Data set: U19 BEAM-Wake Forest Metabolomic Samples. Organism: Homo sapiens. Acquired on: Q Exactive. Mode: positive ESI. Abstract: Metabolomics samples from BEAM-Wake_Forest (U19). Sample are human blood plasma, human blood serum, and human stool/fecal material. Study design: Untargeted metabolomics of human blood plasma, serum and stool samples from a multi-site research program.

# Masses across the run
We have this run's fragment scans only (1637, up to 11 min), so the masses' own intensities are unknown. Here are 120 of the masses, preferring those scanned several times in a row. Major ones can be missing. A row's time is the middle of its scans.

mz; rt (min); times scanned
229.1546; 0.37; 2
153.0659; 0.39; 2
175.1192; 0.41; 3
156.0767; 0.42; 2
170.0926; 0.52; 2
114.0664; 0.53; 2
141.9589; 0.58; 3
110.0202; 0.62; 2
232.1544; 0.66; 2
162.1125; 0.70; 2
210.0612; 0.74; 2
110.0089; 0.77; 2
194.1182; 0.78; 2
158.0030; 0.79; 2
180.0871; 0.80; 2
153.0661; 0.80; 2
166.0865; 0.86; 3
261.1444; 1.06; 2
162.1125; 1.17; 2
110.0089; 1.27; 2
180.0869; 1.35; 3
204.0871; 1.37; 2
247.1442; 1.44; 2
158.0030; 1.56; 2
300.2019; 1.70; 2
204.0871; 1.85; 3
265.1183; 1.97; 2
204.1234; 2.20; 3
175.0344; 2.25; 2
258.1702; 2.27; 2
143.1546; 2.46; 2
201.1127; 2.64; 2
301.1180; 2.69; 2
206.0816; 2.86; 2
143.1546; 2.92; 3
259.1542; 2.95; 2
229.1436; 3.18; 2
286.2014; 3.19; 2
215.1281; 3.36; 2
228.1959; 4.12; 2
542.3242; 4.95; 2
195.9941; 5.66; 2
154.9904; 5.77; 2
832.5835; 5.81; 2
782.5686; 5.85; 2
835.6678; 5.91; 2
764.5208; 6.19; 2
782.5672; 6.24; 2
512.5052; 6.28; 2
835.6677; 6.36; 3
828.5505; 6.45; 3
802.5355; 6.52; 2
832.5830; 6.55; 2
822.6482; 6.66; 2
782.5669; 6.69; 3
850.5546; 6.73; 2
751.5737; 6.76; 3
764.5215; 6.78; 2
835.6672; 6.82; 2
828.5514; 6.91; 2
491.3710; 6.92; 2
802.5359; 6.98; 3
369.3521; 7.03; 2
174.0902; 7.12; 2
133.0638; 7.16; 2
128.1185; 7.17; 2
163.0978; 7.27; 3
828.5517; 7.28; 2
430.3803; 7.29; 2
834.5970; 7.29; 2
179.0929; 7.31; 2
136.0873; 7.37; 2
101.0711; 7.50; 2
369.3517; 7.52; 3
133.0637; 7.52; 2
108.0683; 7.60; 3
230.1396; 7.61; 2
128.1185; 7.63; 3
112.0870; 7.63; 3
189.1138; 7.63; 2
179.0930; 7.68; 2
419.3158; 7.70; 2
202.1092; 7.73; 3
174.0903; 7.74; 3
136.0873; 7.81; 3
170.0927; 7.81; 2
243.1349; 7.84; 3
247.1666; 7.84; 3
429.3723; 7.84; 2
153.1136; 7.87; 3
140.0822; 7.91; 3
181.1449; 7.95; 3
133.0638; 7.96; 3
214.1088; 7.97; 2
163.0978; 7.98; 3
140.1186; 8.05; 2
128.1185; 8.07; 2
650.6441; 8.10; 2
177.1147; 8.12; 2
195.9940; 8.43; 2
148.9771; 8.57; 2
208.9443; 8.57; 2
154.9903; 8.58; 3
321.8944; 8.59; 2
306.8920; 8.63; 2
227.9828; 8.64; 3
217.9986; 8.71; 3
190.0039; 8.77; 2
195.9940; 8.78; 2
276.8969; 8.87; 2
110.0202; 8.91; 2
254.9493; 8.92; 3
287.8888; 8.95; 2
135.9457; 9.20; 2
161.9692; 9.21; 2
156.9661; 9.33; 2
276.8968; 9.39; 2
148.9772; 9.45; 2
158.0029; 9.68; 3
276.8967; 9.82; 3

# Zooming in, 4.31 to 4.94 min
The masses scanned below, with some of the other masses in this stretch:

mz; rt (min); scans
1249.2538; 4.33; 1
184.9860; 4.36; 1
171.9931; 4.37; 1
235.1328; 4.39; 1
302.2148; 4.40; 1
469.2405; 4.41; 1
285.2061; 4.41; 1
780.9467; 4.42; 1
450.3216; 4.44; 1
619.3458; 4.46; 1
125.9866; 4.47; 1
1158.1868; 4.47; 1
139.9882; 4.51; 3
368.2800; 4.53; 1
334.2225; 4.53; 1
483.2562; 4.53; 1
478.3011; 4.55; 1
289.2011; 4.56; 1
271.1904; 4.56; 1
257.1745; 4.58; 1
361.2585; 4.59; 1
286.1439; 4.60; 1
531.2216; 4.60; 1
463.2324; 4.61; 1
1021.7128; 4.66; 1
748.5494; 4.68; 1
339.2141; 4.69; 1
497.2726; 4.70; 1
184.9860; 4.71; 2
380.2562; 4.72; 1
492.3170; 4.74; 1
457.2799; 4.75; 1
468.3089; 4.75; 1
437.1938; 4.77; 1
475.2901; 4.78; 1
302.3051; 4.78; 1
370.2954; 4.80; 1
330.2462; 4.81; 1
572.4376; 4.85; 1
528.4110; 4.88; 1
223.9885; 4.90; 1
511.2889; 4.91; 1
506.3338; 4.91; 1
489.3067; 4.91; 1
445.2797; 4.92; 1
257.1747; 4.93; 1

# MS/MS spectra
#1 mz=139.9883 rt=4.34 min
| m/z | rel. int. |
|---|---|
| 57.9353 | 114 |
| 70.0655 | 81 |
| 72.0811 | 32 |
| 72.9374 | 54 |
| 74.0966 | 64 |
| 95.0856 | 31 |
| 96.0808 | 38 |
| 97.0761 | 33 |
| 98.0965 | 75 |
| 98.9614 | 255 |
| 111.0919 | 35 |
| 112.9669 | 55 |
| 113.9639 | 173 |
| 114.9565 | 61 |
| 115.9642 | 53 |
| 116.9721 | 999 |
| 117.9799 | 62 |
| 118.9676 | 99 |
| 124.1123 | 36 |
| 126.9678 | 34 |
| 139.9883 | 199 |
Reads as inorganic or metal-containing ion.

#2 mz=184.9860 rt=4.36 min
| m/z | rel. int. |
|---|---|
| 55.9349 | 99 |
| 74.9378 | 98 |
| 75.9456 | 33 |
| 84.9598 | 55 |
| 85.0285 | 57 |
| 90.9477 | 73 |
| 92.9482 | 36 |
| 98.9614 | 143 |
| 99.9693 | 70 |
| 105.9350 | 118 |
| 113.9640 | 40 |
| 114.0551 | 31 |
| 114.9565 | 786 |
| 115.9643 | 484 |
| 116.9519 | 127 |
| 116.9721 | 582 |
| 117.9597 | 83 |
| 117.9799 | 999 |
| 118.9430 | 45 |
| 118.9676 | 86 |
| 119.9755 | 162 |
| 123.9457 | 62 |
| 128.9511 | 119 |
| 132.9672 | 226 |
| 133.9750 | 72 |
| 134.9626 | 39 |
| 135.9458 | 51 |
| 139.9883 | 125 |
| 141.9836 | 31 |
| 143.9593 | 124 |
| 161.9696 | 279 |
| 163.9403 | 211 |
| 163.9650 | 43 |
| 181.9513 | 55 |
Reads as inorganic or metal-containing ion.

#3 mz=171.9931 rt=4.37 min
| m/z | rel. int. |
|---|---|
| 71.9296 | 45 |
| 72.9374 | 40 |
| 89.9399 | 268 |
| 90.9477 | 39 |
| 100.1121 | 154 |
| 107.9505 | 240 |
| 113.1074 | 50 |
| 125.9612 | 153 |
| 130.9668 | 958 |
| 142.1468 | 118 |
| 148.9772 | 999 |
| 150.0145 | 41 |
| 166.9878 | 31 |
Reads as inorganic or metal-containing ion.

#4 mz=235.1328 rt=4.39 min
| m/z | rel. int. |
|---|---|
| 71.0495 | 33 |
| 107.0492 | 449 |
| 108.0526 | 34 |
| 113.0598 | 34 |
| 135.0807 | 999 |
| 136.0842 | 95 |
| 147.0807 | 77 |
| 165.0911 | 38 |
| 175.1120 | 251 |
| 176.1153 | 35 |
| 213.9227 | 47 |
C14H19O3+; most likely C14H18O3 as [M+H]+. No structure assigned.
Fragment ions: 107.0492 = C7H7O+; 135.0807 = C9H11O+; 147.0807 = C10H11O+; 175.1120 = C12H15O+

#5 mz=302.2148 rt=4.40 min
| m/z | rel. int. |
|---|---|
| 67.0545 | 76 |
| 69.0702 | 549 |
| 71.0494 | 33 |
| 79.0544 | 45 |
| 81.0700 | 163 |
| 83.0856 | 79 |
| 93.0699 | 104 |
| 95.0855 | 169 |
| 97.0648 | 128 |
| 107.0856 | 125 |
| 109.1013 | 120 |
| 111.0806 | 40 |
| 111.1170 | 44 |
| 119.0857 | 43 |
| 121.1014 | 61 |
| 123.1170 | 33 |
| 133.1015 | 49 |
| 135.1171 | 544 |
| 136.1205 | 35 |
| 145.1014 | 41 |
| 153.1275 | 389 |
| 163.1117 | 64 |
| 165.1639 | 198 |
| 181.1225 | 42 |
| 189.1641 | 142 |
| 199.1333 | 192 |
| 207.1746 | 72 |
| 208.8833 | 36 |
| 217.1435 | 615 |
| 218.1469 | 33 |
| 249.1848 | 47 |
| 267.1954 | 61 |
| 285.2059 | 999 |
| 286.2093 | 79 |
Tentative composition C16H32NO2S+. This scan alone may not settle the call.
Fragment ions: 67.0545 = C5H7+; 69.0702 = C5H9+; 79.0544 = C6H7+; 81.0700 = C6H9+; 83.0856 = C6H11+; 93.0699 = C7H9+; 95.0855 = C7H11+; 97.0648 = C6H9O+; 107.0856 = C8H11+; 109.1013 = C8H13+; 111.0806 = C7H11O+; 111.1170 = C8H15+; 119.0857 = C9H11+; 121.1014 = C9H13+; 133.1015 = C10H13+; 135.1171 = C10H15+; 145.1014 = C11H13+; 153.1275 = C10H17O+; 163.1117 = C11H15O+; 165.1639 = C12H21+; 181.1225 = C11H17O2+; 189.1641 = C14H21+; 207.1746 = C14H23O+

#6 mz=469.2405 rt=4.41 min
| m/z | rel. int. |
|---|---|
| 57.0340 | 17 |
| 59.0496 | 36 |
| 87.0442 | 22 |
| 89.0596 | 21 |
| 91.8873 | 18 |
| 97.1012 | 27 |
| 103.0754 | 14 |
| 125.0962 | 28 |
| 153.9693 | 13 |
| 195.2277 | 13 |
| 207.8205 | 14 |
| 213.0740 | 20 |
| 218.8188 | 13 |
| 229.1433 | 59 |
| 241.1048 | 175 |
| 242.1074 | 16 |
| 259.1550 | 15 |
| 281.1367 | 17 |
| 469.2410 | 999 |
C22H38NaO9+; most likely C22H38O9 as [M+Na]+. No structure assigned. This scan alone may not settle the call.
Fragment ions: 57.0340 = C3H5O+; 59.0496 = C3H7O+; 87.0442 = C4H7O2+; 89.0596 = C4H9O2+; 97.1012 = C7H13+; 103.0754 = C5H11O2+; 125.0962 = C8H13O+; 213.0740 = C8H14NaO5+; 229.1433 = C12H21O4+; 241.1048 = C10H18NaO5+; 259.1550 = C13H23O5+; 281.1367 = C13H22NaO5+; 469.2410 = C22H38NaO9+ (precursor)

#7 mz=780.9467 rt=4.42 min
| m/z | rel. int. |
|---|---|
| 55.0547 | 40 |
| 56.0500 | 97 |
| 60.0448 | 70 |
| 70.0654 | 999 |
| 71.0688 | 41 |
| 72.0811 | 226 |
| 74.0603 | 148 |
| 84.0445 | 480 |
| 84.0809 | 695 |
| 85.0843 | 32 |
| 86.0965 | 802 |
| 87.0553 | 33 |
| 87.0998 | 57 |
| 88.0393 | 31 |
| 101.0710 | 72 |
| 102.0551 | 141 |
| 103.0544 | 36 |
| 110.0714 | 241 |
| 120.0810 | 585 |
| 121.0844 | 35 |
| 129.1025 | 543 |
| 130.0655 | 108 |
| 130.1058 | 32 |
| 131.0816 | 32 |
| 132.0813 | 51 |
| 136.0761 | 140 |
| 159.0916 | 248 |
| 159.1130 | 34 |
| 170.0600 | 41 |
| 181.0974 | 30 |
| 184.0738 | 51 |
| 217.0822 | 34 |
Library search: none. No confident formula. Small ions: 159.0916 C10H11N2+, 136.0761 C8H10NO+, 132.0813 C9H10N+, 130.0655 C9H8N+, 129.1025 C6H13N2O+, 120.0810 C8H10N+, 110.0714 C5H8N3+, 102.0551 C4H8NO2+, 101.0710 C4H9N2O+, 86.0965 C5H12N+, 84.0809 C5H10N+, 84.0445 C4H6NO+, 74.0603 C3H8NO+, 72.0811 C4H10N+, 70.0654 C4H8N+, 60.0448 C2H6NO+, 56.0500 C3H6N+.

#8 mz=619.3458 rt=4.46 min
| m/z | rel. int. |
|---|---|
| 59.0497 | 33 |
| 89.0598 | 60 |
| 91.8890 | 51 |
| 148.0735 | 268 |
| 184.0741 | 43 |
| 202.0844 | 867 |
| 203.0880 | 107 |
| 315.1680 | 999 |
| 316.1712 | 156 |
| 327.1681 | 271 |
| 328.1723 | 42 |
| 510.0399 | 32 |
[M+Na]+ of C33H48N4O6, probably Stercobilinogen, CCC1C(=O)NC(Cc2[nH]c(Cc3[nH]c(CC4NC(=O)C(C)C4CC)c(C)c3CCC(=O)O)c(CCC(=O)O)c2C)C1C.
Fragment ions: 148.0735 = C7H11NNaO+; 202.0844 = C10H13NNaO2+; 315.1680 = C16H24N2NaO3+; 327.1681 = C17H24N2NaO3+
Chance of each structure for C33H48N4O6 [M+Na]+: Stercobilinogen, CCC1C(=O)NC(Cc2[nH]c(Cc3[nH]c(CC4NC(=O)C(C)C4CC)c(C)c3CCC(=O)O)c(CCC(=O)O)c2C)C1C (76%); something else (24%)

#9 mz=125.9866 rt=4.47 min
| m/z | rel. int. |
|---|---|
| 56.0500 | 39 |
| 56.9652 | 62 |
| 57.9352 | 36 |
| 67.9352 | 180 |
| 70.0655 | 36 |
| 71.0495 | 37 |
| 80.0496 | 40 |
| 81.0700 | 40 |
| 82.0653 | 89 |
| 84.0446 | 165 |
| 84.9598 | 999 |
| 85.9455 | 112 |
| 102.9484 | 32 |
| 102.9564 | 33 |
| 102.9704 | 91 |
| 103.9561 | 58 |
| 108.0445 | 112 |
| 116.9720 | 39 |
Reads as calcium adduct ion (CaC3H4NO2+).

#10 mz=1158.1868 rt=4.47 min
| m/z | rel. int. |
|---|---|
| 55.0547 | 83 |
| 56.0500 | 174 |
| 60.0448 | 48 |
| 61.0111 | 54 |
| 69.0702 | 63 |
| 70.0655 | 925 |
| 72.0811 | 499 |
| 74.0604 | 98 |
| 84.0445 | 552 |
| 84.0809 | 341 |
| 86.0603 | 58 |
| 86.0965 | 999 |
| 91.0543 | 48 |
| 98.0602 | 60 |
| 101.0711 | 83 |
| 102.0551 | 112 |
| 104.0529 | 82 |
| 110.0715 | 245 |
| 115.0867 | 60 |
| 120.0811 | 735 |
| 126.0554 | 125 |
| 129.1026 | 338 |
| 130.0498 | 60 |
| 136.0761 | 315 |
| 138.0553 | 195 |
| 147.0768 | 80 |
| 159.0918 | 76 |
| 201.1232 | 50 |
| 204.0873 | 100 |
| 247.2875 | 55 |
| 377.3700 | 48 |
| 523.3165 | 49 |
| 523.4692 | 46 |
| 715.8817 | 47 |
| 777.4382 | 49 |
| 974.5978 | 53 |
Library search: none. No confident formula. Small ions: 159.0918 C10H11N2+, 147.0768 C5H11N2O3+, 138.0553 C7H8NO2+, 136.0761 C8H10NO+, 130.0498 C5H8NO3+, 129.1026 C6H13N2O+, 126.0554 C6H8NO2+, 120.0811 C8H10N+, 115.0867 C5H11N2O+, 110.0715 C5H8N3+, 102.0551 C4H8NO2+, 101.0711 C4H9N2O+, 98.0602 C5H8NO+, 86.0965 C5H12N+, 86.0603 C4H8NO+, 84.0809 C5H10N+, 84.0445 C4H6NO+, 74.0604 C3H8NO+, 72.0811 C4H10N+, 70.0655 C4H8N+, 69.0702 C5H9+, 56.0500 C3H6N+, 55.0547 C4H7+.

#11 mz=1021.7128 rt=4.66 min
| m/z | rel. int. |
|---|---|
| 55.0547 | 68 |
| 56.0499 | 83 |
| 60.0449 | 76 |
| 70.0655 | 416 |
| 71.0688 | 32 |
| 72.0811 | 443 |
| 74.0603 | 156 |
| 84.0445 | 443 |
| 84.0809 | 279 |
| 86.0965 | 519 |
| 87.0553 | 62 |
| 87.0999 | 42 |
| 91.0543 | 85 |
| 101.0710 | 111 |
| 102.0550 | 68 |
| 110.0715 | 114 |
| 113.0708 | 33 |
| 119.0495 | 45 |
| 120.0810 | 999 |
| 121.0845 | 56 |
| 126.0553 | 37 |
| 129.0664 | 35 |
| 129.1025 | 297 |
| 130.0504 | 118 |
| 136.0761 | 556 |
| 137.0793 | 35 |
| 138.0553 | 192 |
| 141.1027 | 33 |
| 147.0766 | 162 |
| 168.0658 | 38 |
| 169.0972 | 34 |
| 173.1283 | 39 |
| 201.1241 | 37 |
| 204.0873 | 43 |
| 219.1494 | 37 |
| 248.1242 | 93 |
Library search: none. No confident formula. Small ions: 147.0766 C5H11N2O3+, 138.0553 C7H8NO2+, 136.0761 C8H10NO+, 130.0504 C5H8NO3+, 129.1025 C6H13N2O+, 120.0810 C8H10N+, 110.0715 C5H8N3+, 102.0550 C4H8NO2+, 101.0710 C4H9N2O+, 91.0543 C7H7+, 87.0553 C3H7N2O+, 86.0965 C5H12N+, 84.0809 C5H10N+, 84.0445 C4H6NO+, 74.0603 C3H8NO+, 72.0811 C4H10N+, 70.0655 C4H8N+, 60.0449 C2H6NO+, 56.0499 C3H6N+, 55.0547 C4H7+.

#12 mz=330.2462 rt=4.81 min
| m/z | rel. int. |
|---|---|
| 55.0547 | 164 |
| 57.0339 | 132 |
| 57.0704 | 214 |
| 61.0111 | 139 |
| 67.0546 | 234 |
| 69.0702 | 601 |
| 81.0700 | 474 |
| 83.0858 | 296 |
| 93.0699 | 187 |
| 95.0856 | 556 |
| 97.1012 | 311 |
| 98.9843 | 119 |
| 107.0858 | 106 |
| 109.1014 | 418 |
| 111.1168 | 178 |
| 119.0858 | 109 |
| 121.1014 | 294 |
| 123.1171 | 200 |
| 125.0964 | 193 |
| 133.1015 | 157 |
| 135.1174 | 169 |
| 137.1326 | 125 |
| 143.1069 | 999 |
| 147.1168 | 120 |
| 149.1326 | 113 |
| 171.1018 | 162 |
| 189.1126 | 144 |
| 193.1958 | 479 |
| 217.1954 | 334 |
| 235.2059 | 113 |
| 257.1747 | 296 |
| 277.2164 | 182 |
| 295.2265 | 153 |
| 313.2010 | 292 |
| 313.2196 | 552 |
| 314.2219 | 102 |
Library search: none. Ranked ion formulas (unconfirmed): C18H36NO2S+ 0.44. Mass differences fit NH3 to 313.2196. Small ions: 143.1069 C8H15O2+, 137.1326 C10H17+, 125.0964 C8H13O+, 123.1171 C9H15+, 121.1014 C9H13+, 119.0858 C9H11+, 111.1168 C8H15+, 109.1014 C8H13+, 107.0858 C8H11+, 97.1012 C7H13+, 95.0856 C7H11+, 93.0699 C7H9+, 83.0858 C6H11+, 81.0700 C6H9+, 69.0702 C5H9+, 67.0546 C5H7+, 57.0704 C4H9+, 57.0339 C3H5O+, 55.0547 C4H7+.

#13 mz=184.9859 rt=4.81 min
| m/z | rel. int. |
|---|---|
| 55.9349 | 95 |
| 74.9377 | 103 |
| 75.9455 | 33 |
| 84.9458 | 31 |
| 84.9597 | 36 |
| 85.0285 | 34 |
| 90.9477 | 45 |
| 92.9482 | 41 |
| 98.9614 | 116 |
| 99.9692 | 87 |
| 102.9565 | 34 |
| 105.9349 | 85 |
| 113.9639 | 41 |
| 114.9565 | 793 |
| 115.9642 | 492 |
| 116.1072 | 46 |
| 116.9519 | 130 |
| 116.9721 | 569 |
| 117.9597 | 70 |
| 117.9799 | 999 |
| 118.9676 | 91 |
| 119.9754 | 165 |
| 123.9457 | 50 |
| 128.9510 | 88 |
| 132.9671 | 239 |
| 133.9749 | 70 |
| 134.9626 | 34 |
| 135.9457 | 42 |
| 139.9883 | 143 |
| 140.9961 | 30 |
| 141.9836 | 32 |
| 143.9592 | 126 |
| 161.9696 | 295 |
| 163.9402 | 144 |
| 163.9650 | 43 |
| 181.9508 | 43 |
Reads as inorganic or metal-containing ion.

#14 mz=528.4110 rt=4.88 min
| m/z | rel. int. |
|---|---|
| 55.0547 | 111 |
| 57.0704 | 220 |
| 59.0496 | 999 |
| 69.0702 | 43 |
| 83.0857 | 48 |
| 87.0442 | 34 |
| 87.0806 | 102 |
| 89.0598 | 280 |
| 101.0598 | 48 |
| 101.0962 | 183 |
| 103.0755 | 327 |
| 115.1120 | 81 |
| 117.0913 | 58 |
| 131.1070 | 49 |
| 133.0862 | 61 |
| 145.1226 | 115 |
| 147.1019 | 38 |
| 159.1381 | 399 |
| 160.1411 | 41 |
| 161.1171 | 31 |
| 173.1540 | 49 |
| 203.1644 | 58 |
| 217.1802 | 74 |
C26H58NO9+; most likely C26H54O9 as [M+NH4]+. No structure assigned. Class: Organooxygen compounds.
Fragment ions: 55.0547 = C4H7+; 57.0704 = C4H9+; 59.0496 = C3H7O+; 69.0702 = C5H9+; 83.0857 = C6H11+; 87.0806 = C5H11O+; 89.0598 = C4H9O2+; 101.0598 = C5H9O2+; 101.0962 = C6H13O+; 103.0755 = C5H11O2+; 115.1120 = C7H15O+; 117.0913 = C6H13O2+; 131.1070 = C7H15O2+; 133.0862 = C6H13O3+; 145.1226 = C8H17O2+; 159.1381 = C9H19O2+; 173.1540 = C10H21O2+; 203.1644 = C11H23O3+; 217.1802 = C12H25O3+

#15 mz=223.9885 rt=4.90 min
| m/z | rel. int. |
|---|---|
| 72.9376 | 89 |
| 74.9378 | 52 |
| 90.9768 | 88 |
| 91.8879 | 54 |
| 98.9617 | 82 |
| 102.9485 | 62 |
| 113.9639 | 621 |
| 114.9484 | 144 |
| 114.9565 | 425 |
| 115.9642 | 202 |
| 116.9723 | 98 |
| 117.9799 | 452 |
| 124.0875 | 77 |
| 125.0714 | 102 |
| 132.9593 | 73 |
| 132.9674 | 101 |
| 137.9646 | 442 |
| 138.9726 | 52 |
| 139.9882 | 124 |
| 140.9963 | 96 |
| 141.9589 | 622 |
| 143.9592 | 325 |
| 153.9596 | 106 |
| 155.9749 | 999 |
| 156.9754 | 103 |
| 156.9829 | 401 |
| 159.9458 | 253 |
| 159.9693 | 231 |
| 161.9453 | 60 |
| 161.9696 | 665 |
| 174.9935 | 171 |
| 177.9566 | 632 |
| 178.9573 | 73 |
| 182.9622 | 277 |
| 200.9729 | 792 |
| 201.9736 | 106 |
Reads as inorganic or metal-containing ion.

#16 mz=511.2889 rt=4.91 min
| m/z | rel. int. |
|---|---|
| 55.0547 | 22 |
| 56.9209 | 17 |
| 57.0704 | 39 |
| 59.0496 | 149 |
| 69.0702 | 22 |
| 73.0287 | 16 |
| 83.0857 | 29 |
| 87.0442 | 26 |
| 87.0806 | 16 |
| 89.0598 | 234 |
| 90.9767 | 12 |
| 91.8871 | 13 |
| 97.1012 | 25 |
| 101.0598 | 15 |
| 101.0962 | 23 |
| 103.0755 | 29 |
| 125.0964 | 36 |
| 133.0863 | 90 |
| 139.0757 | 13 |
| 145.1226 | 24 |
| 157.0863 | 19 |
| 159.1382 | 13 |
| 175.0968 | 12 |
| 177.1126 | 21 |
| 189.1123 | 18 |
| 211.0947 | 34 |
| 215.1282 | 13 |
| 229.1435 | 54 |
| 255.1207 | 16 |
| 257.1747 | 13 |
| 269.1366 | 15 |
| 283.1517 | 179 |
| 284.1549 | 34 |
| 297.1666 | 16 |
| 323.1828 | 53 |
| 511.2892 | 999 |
C25H44NaO9+; most likely C25H44O9 as [M+Na]+. No structure assigned. This ion alone may not settle the call.
Fragment ions: 55.0547 = C4H7+; 57.0704 = C4H9+; 59.0496 = C3H7O+; 69.0702 = C5H9+; 73.0287 = C3H5O2+; 83.0857 = C6H11+; 87.0442 = C4H7O2+; 87.0806 = C5H11O+; 89.0598 = C4H9O2+; 97.1012 = C7H13+; 101.0598 = C5H9O2+; 101.0962 = C6H13O+; 103.0755 = C5H11O2+; 125.0964 = C8H13O+; 133.0863 = C6H13O3+; 139.0757 = C8H11O2+; 145.1226 = C8H17O2+; 157.0863 = C8H13O3+; 159.1382 = C9H19O2+; 175.0968 = C8H15O4+; 177.1126 = C8H17O4+; 189.1123 = C9H17O4+; 211.0947 = C9H16NaO4+; 215.1282 = C11H19O4+; 229.1435 = C12H21O4+; 255.1207 = C11H20NaO5+; 257.1747 = C14H25O4+; 269.1366 = C12H22NaO5+; 283.1517 = C13H24NaO5+; 323.1828 = C16H28NaO5+; 511.2892 = C25H44NaO9+ (precursor)

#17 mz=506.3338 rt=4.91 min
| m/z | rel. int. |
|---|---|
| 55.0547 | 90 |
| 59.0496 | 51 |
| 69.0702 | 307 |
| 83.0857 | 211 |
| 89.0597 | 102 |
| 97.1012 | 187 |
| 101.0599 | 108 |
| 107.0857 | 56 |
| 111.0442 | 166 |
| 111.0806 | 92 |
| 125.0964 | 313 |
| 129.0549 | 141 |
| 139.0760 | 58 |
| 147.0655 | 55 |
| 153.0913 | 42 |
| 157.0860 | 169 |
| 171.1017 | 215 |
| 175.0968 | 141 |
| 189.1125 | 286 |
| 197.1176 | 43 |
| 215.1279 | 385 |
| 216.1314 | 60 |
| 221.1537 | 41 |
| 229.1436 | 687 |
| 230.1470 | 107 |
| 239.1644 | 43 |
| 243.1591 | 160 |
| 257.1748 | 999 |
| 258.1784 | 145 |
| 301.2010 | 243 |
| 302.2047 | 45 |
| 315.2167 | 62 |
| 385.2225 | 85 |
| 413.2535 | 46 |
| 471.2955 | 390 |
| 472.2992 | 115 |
Comes out with scan 16, and together they fit one molecule, C25H44O9, as [M+Na]+ there and [M+NH4]+ here. That would make the ion C25H48NO9+.
Fragment ions: 55.0547 = C4H7+; 59.0496 = C3H7O+; 69.0702 = C5H9+; 83.0857 = C6H11+; 89.0597 = C4H9O2+; 97.1012 = C7H13+; 101.0599 = C5H9O2+; 107.0857 = C8H11+; 111.0442 = C6H7O2+; 111.0806 = C7H11O+; 125.0964 = C8H13O+; 129.0549 = C6H9O3+; 139.0760 = C8H11O2+; 147.0655 = C6H11O4+; 153.0913 = C9H13O2+; 157.0860 = C8H13O3+; 171.1017 = C9H15O3+; 175.0968 = C8H15O4+; 189.1125 = C9H17O4+; 197.1176 = C11H17O3+; 215.1279 = C11H19O4+; 221.1537 = C14H21O2+; 229.1436 = C12H21O4+; 239.1644 = C14H23O3+; 243.1591 = C13H23O4+; 257.1748 = C14H25O4+; 301.2010 = C16H29O5+; 315.2167 = C17H31O5+; 413.2535 = C22H37O7+; 471.2955 = C25H43O8+

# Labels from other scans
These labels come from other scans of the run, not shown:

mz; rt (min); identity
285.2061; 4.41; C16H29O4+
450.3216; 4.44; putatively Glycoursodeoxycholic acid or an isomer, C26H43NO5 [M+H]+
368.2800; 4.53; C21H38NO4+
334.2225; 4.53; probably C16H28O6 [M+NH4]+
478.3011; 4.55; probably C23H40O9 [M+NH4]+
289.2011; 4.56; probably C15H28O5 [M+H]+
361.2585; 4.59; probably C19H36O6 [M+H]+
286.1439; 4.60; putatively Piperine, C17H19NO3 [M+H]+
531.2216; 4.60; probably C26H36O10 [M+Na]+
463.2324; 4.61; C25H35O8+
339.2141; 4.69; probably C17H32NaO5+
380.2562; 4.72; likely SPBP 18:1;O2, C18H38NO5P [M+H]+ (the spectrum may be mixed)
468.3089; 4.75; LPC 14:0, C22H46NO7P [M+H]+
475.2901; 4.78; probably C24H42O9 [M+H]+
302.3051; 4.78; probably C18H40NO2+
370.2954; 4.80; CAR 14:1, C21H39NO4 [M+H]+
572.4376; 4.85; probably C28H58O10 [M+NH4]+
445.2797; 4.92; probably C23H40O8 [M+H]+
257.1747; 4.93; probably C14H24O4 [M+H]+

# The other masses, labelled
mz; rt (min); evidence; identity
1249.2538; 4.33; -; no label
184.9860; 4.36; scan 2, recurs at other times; probably an inorganic or metal-containing ion (perhaps background, or a peak's tail)
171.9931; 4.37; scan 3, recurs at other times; probably an inorganic or metal-containing ion (perhaps background, or a peak's tail)
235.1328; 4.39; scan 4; probably C14H18O3 [M+H]+
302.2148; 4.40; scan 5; tentatively C16H32NO2S+
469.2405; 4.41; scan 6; probably C22H38O9 [M+Na]+
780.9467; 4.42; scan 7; no label
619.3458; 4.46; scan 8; likely Stercobilinogen, C33H48N4O6 [M+Na]+
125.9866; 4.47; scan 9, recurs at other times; probably a calcium adduct ion (perhaps background, or a peak's tail)
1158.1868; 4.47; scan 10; no label
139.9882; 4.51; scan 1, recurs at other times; probably an inorganic or metal-containing ion (perhaps background, or a peak's tail)
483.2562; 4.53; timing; probably [M+Na]+ of the molecule that gives 478.3011 (C23H40O9)
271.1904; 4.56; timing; probably [M+H-H2O]+ of the molecule that gives 289.2011 (C15H28O5)
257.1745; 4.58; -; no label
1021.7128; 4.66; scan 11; no label
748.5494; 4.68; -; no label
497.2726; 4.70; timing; probably [M+Na]+ of the molecule that gives 475.2901 (C24H42O9)
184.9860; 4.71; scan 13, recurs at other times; probably an inorganic or metal-containing ion (perhaps background, or a peak's tail)
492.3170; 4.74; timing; probably [M+NH4]+ of the molecule that gives 475.2901 (C24H42O9)
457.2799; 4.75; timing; probably [M+H-H2O]+ of the molecule that gives 475.2901 (C24H42O9)
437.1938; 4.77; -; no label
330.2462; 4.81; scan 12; no label
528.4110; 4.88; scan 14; probably C26H54O9 [M+NH4]+
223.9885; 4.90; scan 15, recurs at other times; probably an inorganic or metal-containing ion (perhaps background, or a peak's tail)
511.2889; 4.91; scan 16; probably C25H44O9 [M+Na]+
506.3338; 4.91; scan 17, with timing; probably [M+NH4]+ of the molecule that gives 511.2889 (C25H44O9)
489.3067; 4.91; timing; probably [M+H]+ of the molecule that gives 511.2889 (C25H44O9)

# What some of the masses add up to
- At 4.55 min, 2 masses probably come from one molecule, C23H40O9: 478.3011 [M+NH4]+ and 483.2562 [M+Na]+.
- At 4.56 min, 2 masses probably come from one molecule, C15H28O5: 289.2011 [M+H]+ and 271.1904 [M+H-H2O]+.
- At 4.78 min, 4 masses probably come from one molecule, C24H42O9: 475.2901 [M+H]+, 497.2726 [M+Na]+, 492.3170 [M+NH4]+ and 457.2799 [M+H-H2O]+.
- At 4.91 min, 3 masses probably come from one molecule, C25H44O9: 511.2889 [M+Na]+, 489.3067 [M+H]+ and 506.3338 [M+NH4]+.